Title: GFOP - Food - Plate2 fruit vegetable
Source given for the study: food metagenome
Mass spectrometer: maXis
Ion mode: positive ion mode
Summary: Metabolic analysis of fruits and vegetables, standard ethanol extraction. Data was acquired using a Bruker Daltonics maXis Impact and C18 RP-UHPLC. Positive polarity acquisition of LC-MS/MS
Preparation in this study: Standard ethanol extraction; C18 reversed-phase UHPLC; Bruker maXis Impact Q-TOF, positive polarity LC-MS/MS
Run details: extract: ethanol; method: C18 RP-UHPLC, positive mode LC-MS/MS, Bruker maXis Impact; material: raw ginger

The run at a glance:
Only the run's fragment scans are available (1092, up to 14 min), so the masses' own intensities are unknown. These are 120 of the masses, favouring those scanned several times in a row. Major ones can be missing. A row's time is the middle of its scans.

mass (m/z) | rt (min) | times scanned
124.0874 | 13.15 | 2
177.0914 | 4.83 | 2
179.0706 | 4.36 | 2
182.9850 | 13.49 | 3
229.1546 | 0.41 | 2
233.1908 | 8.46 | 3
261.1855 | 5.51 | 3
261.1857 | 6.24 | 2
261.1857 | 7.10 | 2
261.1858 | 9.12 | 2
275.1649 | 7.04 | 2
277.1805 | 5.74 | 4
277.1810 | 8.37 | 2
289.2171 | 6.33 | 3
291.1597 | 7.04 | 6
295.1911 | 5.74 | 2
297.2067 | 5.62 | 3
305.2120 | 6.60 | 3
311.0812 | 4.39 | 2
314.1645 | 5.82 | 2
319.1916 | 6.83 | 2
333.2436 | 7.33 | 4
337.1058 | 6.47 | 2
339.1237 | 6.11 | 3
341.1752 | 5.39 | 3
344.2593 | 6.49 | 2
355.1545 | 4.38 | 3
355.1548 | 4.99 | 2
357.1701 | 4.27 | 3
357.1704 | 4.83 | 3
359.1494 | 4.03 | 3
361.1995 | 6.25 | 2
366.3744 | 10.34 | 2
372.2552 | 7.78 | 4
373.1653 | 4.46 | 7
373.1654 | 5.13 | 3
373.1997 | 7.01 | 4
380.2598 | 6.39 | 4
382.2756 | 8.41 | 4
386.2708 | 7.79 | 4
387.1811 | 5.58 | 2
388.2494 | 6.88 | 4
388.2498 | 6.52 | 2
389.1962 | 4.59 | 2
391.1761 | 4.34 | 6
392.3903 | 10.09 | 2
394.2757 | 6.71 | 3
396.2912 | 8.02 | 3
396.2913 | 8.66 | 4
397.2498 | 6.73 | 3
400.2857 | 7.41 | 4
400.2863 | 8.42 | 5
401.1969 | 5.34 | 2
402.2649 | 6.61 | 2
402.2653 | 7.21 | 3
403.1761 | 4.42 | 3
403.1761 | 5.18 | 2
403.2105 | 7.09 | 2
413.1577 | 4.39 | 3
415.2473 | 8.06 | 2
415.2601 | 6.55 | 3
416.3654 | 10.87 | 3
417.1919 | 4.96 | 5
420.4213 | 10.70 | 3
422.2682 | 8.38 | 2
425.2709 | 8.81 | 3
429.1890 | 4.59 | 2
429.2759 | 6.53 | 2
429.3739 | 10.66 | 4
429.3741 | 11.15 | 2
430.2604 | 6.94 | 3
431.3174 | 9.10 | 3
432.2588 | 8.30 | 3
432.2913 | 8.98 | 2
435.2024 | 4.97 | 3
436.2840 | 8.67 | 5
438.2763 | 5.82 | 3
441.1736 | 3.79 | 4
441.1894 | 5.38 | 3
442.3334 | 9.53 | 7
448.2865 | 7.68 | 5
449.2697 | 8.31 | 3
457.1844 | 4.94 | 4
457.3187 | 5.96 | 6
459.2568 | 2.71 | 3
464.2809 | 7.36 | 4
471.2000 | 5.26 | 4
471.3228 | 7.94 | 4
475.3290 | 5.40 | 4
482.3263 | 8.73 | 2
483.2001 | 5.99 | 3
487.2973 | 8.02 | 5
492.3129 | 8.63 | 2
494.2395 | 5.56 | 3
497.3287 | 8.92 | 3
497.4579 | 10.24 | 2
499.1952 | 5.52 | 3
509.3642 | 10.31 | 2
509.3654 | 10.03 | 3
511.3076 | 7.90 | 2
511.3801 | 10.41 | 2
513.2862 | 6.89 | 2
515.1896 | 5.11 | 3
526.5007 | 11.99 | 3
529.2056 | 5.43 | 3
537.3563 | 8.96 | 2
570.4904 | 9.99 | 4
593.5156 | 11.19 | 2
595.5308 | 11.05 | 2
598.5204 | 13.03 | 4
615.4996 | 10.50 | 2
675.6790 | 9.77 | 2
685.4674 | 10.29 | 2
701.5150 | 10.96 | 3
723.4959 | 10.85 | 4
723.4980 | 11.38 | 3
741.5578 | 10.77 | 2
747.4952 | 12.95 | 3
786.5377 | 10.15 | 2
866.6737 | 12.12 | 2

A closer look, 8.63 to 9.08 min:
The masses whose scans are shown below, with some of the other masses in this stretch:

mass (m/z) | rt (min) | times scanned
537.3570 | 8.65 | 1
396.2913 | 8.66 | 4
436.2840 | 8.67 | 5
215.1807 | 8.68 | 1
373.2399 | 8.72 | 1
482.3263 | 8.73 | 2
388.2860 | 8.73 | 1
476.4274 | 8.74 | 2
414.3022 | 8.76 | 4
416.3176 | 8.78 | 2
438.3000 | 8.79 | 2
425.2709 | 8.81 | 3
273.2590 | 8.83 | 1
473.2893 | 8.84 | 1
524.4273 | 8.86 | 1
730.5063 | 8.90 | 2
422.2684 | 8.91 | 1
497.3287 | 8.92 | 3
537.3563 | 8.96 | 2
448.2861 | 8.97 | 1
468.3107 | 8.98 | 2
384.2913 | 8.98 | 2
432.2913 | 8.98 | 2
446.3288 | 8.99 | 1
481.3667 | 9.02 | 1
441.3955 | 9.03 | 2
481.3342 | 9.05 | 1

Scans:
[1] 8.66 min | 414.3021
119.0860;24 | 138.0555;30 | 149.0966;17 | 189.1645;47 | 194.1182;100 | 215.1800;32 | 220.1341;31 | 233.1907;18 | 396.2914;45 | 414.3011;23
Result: Composition C26H40NO3+; not identified further. Class: Prenol lipids.
Assigned peaks:
414.3011 C26H40NO3+ (precursor)
396.2914 C26H38NO2+ (loss of H2O)
233.1907 C16H25O+ (loss of C10H15NO2)
220.1341 C13H18NO2+ (loss of C13H22O)
215.1800 C16H23+ (loss of C10H17NO3)
194.1182 C11H16NO2+
189.1645 C14H21+
149.0966 C10H13O+
138.0555 C7H8NO2+
119.0860 C9H11+

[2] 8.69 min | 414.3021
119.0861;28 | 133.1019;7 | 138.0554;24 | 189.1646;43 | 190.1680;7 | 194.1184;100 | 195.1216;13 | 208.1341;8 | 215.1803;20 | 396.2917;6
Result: Tentative composition C26H40NO3+.
Assigned peaks:
396.2917 C26H38NO2+ (loss of H2O)
215.1803 C16H23+ (loss of C10H17NO3)
208.1341 C12H18NO2+
194.1184 C11H16NO2+
189.1646 C14H21+
138.0554 C7H8NO2+
133.1019 C10H13+
119.0861 C9H11+

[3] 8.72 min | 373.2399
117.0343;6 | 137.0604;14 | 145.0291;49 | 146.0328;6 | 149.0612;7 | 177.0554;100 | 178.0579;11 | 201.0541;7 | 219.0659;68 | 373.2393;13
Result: Tentative composition C23H33O4+.
Assigned peaks:
373.2393 C23H33O4+ (precursor)
219.0659 C12H11O4+ (loss of C11H22)
177.0554 C10H9O3+ (loss of C13H24O)
145.0291 C9H5O2+
117.0343 C8H5O+
Chance of each structure for C23H32O4 [M+H]+:
CCCC1(CCCC(=O)CC(=O)C=Cc2ccc(O)c(OC)c2)CCCC1 0.13
CCCCCCCCCC=CC(=O)CC(=O)C=Cc1ccc(O)c(OC)c1 (in silico) 0.07
not listed 0.80

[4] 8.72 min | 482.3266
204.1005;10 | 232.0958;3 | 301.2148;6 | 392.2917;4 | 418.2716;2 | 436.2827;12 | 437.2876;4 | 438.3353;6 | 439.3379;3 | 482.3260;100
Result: Likely formula C28H45NO4 ([M+Na]+, ion C28H45NNaO4+).
Assigned peaks:
482.3260 C28H45NNaO4+ (precursor)
438.3353 C27H45NNaO2+ (loss of CO2)
436.2827 C26H39NNaO3+ (loss of C2H6O)
392.2917 C25H39NNaO+ (loss of C3H6O3)
301.2148 C18H30NaO2+ (loss of C10H15NO2)
232.0958 C11H15NNaO3+
204.1005 C10H15NNaO2+

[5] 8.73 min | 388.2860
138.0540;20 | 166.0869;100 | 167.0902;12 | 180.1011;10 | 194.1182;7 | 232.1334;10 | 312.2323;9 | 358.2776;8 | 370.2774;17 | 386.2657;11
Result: Tentative composition C24H38NO3+. This spectrum alone may not be enough to confirm it.
Assigned peaks:
312.2323 C21H30NO+ (loss of C3H8O2)
232.1334 C14H18NO2+ (loss of C10H20O)
194.1182 C11H16NO2+ (loss of C13H22O)
166.0869 C9H12NO2+

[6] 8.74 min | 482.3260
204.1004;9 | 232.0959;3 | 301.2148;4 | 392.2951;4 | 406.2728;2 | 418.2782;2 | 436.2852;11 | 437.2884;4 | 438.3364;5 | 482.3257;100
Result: Likely formula C28H45NO4 ([M+Na]+, ion C28H45NNaO4+).
Assigned peaks:
482.3257 C28H45NNaO4+ (precursor)
438.3364 C27H45NNaO2+ (loss of CO2)
436.2852 C26H39NNaO3+ (loss of C2H6O)
406.2728 C25H37NNaO2+ (loss of C3H8O2)
301.2148 C18H30NaO2+ (loss of C10H15NO2)
232.0959 C11H15NNaO3+
204.1004 C10H15NNaO2+

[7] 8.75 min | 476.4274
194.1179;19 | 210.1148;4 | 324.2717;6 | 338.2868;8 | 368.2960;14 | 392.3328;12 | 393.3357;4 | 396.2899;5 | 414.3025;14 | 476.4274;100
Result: Formula: undetermined. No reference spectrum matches.

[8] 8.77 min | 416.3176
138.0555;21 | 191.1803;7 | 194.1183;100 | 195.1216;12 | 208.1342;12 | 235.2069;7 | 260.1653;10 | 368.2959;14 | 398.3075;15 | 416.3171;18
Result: Composition C26H42NO3+; not identified further.
Assigned peaks:
416.3171 C26H42NO3+ (precursor)
398.3075 C26H40NO2+ (loss of H2O)
368.2959 C25H38NO+ (loss of CH4O2)
260.1653 C16H22NO2+ (loss of C10H20O)
235.2069 C16H27O+ (loss of C10H15NO2)
208.1342 C12H18NO2+
194.1183 C11H16NO2+
191.1803 C14H23+
138.0555 C7H8NO2+

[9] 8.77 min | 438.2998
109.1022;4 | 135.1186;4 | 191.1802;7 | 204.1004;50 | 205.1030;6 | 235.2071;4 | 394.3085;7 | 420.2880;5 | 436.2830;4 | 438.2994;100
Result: Likely formula C26H41NO3 ([M+Na]+, ion C26H41NNaO3+). Another ion of the same compound would help confirm this.
Assigned peaks:
438.2994 C26H41NNaO3+ (precursor)
420.2880 C26H39NNaO2+ (loss of H2O)
394.3085 C25H41NNaO+ (loss of CO2)
235.2071 C16H27O+
204.1004 C10H15NNaO2+
191.1802 C14H23+
109.1022 C8H13+

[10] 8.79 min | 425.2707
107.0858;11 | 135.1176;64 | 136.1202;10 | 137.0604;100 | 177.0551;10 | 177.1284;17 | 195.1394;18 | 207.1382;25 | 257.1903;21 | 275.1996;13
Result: Likely formula C27H36O4 ([M+H]+, ion C27H37O4+).
Assigned peaks:
257.1903 C18H25O+ (loss of C9H12O3)
207.1382 C13H19O2+
195.1394 C12H19O2+
177.1284 C12H17O+
177.0551 C10H9O3+
135.1176 C10H15+
107.0858 C8H11+

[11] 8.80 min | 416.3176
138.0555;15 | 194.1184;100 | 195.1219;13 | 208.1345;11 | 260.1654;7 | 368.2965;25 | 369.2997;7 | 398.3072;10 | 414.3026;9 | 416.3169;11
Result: Comes out with scan 9, and the two masses fit one molecule, C26H41NO3, as [M+Na]+ there and [M+H]+ here. That would make the ion C26H42NO3+.
Assigned peaks:
416.3169 C26H42NO3+ (precursor)
398.3072 C26H40NO2+ (loss of H2O)
368.2965 C25H38NO+ (loss of CH4O2)
260.1654 C16H22NO2+ (loss of C10H20O)
208.1345 C12H18NO2+
194.1184 C11H16NO2+
138.0555 C7H8NO2+

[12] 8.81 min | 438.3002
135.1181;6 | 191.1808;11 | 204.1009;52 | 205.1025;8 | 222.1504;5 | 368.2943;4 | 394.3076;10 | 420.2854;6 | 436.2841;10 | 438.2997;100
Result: Likely formula C26H41NO3 ([M+Na]+, ion C26H41NNaO3+). Another ion of the same compound would help confirm this.
Assigned peaks:
438.2997 C26H41NNaO3+ (precursor)
394.3076 C25H41NNaO+ (loss of CO2)
222.1504 C13H20NO2+
204.1009 C10H15NNaO2+
191.1808 C14H23+
135.1181 C10H15+

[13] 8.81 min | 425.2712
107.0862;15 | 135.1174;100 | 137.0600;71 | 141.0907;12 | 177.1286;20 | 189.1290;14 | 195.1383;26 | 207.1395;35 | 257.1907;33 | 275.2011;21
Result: Likely formula C27H36O4 ([M+H]+, ion C27H37O4+).
Assigned peaks:
275.2011 C18H27O2+ (loss of C9H10O2)
257.1907 C18H25O+ (loss of C9H12O3)
207.1395 C13H19O2+
195.1383 C12H19O2+
177.1286 C12H17O+
141.0907 C8H13O2+
135.1174 C10H15+
107.0862 C8H11+

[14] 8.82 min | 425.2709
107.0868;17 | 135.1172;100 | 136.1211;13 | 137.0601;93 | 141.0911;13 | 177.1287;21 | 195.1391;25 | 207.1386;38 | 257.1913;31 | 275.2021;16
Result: Likely formula C27H36O4 ([M+H]+, ion C27H37O4+).
Assigned peaks:
275.2021 C18H27O2+ (loss of C9H10O2)
257.1913 C18H25O+ (loss of C9H12O3)
207.1386 C13H19O2+
195.1391 C12H19O2+
177.1287 C12H17O+
141.0911 C8H13O2+
135.1172 C10H15+
107.0868 C8H11+

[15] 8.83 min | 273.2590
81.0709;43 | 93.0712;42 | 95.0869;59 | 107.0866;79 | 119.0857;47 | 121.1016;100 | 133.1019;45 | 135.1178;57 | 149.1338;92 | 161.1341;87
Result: Small ions: 135.1178 C10H15+, 133.1019 C10H13+, 121.1016 C9H13+, 119.0857 C9H11+. Formula: undetermined. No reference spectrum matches.

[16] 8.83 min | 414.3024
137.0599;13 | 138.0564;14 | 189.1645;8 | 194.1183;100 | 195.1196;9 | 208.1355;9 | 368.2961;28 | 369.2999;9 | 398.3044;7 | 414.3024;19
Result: Composition C26H40NO3+; not identified further.
Assigned peaks:
414.3024 C26H40NO3+ (precursor)
368.2961 C25H38NO+ (loss of CH2O2)
194.1183 C11H16NO2+
189.1645 C14H21+

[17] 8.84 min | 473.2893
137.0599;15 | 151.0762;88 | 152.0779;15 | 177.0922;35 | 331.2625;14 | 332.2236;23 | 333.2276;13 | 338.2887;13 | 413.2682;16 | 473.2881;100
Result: Mass differences fit C2H4O2 to 413.2682. Small ions: 151.0762 C9H11O2+. Formula: undetermined. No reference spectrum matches.

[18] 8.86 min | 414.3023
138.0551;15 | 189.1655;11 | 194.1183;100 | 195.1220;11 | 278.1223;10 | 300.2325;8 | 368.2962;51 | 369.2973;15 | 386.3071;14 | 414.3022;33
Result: Composition C26H40NO3+; not identified further.
Assigned peaks:
414.3022 C26H40NO3+ (precursor)
386.3071 C25H40NO2+ (loss of CO)
368.2962 C25H38NO+ (loss of CH2O2)
300.2325 C20H30NO+ (loss of C6H10O2)
194.1183 C11H16NO2+
138.0551 C7H8NO2+

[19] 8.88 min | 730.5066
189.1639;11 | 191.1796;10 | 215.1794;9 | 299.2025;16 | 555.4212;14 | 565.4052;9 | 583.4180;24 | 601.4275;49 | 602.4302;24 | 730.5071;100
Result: Formula: undetermined. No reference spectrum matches.

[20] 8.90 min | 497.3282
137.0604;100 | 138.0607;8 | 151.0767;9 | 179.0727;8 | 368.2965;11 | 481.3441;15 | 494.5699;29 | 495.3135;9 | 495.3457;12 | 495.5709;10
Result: Tentative composition C31H45O5+.
Assigned peaks:
151.0767 C9H11O2+

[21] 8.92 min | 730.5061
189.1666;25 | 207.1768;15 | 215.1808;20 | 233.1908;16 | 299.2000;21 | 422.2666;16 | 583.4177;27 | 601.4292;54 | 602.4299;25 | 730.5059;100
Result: Tentative formulas, best first: C39H73NO9P+, score 0.14. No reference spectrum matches.

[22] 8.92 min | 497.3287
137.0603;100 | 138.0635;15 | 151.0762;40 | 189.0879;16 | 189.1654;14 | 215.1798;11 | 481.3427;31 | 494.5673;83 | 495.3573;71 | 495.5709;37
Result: Tentative composition C31H45O5+. This scan alone may not settle the call. Some main peaks are unassigned, so the spectrum may be mixed.

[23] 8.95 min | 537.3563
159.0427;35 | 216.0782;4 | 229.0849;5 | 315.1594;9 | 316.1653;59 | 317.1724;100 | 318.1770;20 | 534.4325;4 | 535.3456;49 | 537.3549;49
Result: Tentative composition C32H50NaO5+.
Assigned peaks:
537.3549 C32H50NaO5+ (precursor)
317.1724 C17H26NaO4+
316.1653 C17H25NaO4+•
315.1594 C19H23O4+
229.0849 C12H14NaO3+
159.0427 C8H8NaO2+

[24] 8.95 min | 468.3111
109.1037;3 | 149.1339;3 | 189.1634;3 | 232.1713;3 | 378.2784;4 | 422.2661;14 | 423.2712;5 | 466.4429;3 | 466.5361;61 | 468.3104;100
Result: Tentative composition C27H43NNaO4+. Another ion of the same compound would help confirm this.

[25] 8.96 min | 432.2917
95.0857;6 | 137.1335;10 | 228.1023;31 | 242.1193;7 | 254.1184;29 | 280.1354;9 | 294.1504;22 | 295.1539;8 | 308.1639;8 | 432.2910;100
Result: Small ions: 137.1335 C10H17+, 95.0857 C7H11+. Formula: undetermined. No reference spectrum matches.

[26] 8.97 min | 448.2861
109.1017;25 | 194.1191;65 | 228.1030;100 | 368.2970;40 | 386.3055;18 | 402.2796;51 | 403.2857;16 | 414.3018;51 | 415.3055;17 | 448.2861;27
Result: Tentative composition C29H38NO3+.

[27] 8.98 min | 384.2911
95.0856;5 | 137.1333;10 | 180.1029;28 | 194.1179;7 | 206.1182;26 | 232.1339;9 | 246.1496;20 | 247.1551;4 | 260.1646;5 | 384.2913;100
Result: Level 4: C25H38NO2+.
Assigned peaks:
384.2913 C25H38NO2+ (precursor)
260.1646 C16H22NO2+ (loss of C9H16)
246.1496 C15H20NO2+ (loss of C10H18)
232.1339 C14H18NO2+ (loss of C11H20)
206.1182 C12H16NO2+ (loss of C13H22)
194.1179 C11H16NO2+ (loss of C14H22)
180.1029 C10H14NO2+
137.1333 C10H17+
95.0856 C7H11+

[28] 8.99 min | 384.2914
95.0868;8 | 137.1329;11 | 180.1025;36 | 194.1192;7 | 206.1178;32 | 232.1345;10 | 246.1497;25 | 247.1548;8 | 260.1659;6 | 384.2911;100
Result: Tentative formulas, best first: C25H38NO2+, score 0.85. If right, neutral C25H37NO2, [M+H]+. If C25H38NO2+: assigned ions: 260.1659 C16H22NO2+, 246.1497 C15H20NO2+, 232.1345 C14H18NO2+, 206.1178 C12H16NO2+, 180.1025 C10H14NO2+, 137.1329 C10H17+. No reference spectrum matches.

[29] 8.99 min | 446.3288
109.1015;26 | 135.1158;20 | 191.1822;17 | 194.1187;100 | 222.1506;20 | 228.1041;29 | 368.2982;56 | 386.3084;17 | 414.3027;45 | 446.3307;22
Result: Tentative composition C27H44NO4+.

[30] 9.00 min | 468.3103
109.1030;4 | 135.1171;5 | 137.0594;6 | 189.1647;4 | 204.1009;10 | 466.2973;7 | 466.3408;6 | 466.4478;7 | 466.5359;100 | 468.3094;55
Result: Tentative composition C27H43NNaO4+. Another ion of the same compound would help confirm this.

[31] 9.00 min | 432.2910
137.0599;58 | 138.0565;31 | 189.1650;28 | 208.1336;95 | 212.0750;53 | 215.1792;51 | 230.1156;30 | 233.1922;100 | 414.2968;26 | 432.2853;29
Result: Formula: undetermined. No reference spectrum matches.

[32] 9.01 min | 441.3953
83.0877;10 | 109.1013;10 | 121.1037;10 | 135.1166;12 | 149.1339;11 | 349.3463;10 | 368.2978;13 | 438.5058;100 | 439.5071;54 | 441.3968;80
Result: Small ions: 135.1166 C10H15+, 109.1013 C8H13+. Formula: undetermined. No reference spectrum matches.

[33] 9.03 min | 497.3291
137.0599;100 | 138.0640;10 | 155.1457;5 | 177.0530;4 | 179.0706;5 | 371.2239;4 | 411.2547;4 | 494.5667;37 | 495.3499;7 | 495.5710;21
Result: Tentative composition C31H45O5+. This scan alone may not settle the call.
Assigned peaks:
411.2547 C26H35O4+ (loss of C5H10O)
371.2239 C23H31O4+ (loss of C8H14O)
179.0706 C10H11O3+

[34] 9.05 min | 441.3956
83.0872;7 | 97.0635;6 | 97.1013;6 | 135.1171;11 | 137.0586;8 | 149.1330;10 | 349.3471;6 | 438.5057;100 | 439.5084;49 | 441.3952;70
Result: Tentative composition C27H53O4+. Some main peaks are unassigned, so the spectrum may be mixed.

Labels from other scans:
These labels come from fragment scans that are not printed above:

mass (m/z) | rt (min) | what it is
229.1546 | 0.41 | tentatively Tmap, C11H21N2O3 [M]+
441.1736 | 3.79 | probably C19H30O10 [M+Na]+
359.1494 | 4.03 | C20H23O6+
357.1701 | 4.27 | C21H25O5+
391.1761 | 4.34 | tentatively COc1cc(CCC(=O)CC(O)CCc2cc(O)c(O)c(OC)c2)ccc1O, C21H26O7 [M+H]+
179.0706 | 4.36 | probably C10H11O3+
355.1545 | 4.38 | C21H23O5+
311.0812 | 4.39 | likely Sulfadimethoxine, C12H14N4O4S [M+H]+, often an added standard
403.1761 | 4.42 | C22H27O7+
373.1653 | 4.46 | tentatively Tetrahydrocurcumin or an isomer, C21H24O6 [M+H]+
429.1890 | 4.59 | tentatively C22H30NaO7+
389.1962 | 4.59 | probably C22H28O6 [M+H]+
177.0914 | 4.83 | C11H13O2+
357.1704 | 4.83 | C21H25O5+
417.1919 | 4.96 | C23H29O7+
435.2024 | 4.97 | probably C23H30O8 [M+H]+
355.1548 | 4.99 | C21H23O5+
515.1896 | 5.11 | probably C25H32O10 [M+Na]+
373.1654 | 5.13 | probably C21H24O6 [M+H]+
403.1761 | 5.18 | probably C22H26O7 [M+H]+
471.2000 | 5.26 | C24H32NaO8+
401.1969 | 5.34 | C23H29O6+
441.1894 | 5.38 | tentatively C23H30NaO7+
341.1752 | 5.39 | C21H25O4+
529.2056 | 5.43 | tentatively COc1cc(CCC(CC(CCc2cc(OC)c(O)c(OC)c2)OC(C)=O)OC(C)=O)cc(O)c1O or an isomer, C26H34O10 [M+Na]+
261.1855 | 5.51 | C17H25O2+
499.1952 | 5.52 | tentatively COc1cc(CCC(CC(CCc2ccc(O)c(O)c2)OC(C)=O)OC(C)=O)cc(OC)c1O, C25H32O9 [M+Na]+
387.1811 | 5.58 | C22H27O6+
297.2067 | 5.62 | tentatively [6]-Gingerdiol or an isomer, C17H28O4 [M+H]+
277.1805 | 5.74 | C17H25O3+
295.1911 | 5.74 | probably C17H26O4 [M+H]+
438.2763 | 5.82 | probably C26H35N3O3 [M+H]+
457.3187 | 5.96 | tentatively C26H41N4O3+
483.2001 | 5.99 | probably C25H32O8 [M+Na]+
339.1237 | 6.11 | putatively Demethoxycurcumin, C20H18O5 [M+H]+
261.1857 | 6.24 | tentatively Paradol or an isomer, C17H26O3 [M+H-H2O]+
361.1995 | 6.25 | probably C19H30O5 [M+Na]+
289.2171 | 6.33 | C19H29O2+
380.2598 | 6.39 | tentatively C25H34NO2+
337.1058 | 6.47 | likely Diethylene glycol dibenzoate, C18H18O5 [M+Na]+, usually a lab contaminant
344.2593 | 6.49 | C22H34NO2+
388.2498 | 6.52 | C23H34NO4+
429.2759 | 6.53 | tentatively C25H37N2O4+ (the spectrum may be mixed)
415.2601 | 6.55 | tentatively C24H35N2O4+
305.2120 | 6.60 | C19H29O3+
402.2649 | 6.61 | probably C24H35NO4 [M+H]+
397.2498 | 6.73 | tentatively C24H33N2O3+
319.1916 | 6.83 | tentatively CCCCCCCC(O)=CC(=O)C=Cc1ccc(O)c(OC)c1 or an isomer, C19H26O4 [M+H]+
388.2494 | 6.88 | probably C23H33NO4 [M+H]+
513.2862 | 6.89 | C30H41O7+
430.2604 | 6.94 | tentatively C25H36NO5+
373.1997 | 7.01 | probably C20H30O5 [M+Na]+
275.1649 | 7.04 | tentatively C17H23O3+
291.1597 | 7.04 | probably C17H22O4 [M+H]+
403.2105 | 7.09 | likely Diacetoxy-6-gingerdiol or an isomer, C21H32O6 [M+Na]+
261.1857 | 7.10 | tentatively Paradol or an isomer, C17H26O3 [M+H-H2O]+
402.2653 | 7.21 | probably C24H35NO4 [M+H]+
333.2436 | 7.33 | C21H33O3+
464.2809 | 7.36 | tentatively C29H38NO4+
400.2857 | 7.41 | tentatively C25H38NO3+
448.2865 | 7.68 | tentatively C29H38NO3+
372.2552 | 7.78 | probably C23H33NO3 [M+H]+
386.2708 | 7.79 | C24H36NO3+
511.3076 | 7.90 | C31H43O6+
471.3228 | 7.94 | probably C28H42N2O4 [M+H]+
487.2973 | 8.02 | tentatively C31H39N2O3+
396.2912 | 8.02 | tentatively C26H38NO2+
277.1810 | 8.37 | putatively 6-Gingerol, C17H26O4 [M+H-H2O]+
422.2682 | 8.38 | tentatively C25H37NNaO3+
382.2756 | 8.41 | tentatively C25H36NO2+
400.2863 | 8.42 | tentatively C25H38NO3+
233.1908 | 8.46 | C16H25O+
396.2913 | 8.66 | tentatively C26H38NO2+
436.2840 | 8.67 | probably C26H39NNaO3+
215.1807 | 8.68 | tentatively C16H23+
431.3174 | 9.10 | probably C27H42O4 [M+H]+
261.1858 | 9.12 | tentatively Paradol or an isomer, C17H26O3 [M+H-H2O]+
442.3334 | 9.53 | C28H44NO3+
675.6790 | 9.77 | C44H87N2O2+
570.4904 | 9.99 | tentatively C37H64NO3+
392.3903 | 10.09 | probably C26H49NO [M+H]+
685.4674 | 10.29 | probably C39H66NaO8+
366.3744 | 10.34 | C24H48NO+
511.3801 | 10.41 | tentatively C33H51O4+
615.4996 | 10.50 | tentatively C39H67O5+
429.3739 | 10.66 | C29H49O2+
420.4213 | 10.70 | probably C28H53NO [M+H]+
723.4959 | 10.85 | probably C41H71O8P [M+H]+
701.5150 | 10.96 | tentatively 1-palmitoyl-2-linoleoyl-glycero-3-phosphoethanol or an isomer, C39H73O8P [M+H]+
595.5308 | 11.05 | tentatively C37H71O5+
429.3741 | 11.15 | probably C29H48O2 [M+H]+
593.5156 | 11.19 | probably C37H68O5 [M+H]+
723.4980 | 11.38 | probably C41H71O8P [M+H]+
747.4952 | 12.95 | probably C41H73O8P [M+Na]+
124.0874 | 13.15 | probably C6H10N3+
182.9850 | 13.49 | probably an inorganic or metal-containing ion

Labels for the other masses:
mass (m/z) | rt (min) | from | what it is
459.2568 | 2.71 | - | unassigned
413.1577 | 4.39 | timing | probably [M+Na]+ of the molecule that gives 391.1761 (C21H26O7)
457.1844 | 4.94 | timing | probably [M+Na]+ of the molecule that gives 435.2024 (C23H30O8)
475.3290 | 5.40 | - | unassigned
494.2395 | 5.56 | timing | probably [M+NH4]+ of the molecule that gives 499.1952 (C25H32O9)
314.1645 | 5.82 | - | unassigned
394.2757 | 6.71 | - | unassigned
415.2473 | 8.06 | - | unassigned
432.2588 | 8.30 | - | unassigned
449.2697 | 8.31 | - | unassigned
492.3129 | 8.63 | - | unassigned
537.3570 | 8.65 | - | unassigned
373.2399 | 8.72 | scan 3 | tentatively C23H33O4+
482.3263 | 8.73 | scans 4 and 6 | probably C28H45NO4 [M+Na]+
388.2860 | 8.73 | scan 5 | tentatively C24H38NO3+
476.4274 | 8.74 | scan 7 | unassigned
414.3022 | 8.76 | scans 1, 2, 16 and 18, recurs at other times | C26H40NO3+ (perhaps background, or a peak's tail)
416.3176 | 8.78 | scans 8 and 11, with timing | probably [M+H]+ of the molecule that gives 438.3000 (C26H41NO3)
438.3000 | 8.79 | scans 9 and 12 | probably C26H41NO3 [M+Na]+
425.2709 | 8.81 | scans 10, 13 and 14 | probably C27H36O4 [M+H]+
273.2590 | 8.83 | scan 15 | unassigned
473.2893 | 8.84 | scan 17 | unassigned
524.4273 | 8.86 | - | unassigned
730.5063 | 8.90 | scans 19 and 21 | unassigned
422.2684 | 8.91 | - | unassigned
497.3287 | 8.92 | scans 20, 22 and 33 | tentatively C31H45O5+
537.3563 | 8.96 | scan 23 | tentatively C32H50NaO5+
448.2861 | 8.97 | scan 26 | tentatively C29H38NO3+
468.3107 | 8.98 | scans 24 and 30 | tentatively C27H43NNaO4+
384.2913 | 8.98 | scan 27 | C25H38NO2+
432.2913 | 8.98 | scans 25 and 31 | unassigned
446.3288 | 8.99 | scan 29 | tentatively C27H44NO4+
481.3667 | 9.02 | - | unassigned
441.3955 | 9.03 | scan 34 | tentatively C27H53O4+ (the spectrum may be mixed)
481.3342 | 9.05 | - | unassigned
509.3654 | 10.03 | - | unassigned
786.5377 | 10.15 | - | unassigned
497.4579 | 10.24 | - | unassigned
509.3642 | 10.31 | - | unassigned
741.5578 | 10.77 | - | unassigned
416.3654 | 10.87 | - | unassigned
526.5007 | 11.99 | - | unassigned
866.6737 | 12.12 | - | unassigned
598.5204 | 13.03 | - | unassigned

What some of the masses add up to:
- At 4.34 min, 2 masses probably come from one molecule, tentatively COc1cc(CCC(=O)CC(O)CCc2cc(O)c(O)c(OC)c2)ccc1O (C21H26O7): 391.1761 [M+H]+ and 413.1577 [M+Na]+.
- At 4.97 min, 2 masses probably come from one molecule, C23H30O8: 435.2024 [M+H]+ and 457.1844 [M+Na]+.
- At 5.52 min, 2 masses probably come from one molecule, tentatively COc1cc(CCC(CC(CCc2ccc(O)c(O)c2)OC(C)=O)OC(C)=O)cc(OC)c1O (C25H32O9): 499.1952 [M+Na]+ and 494.2395 [M+NH4]+.
- At 8.79 min, 2 masses probably come from one molecule, C26H41NO3: 438.3000 [M+Na]+ and 416.3176 [M+H]+.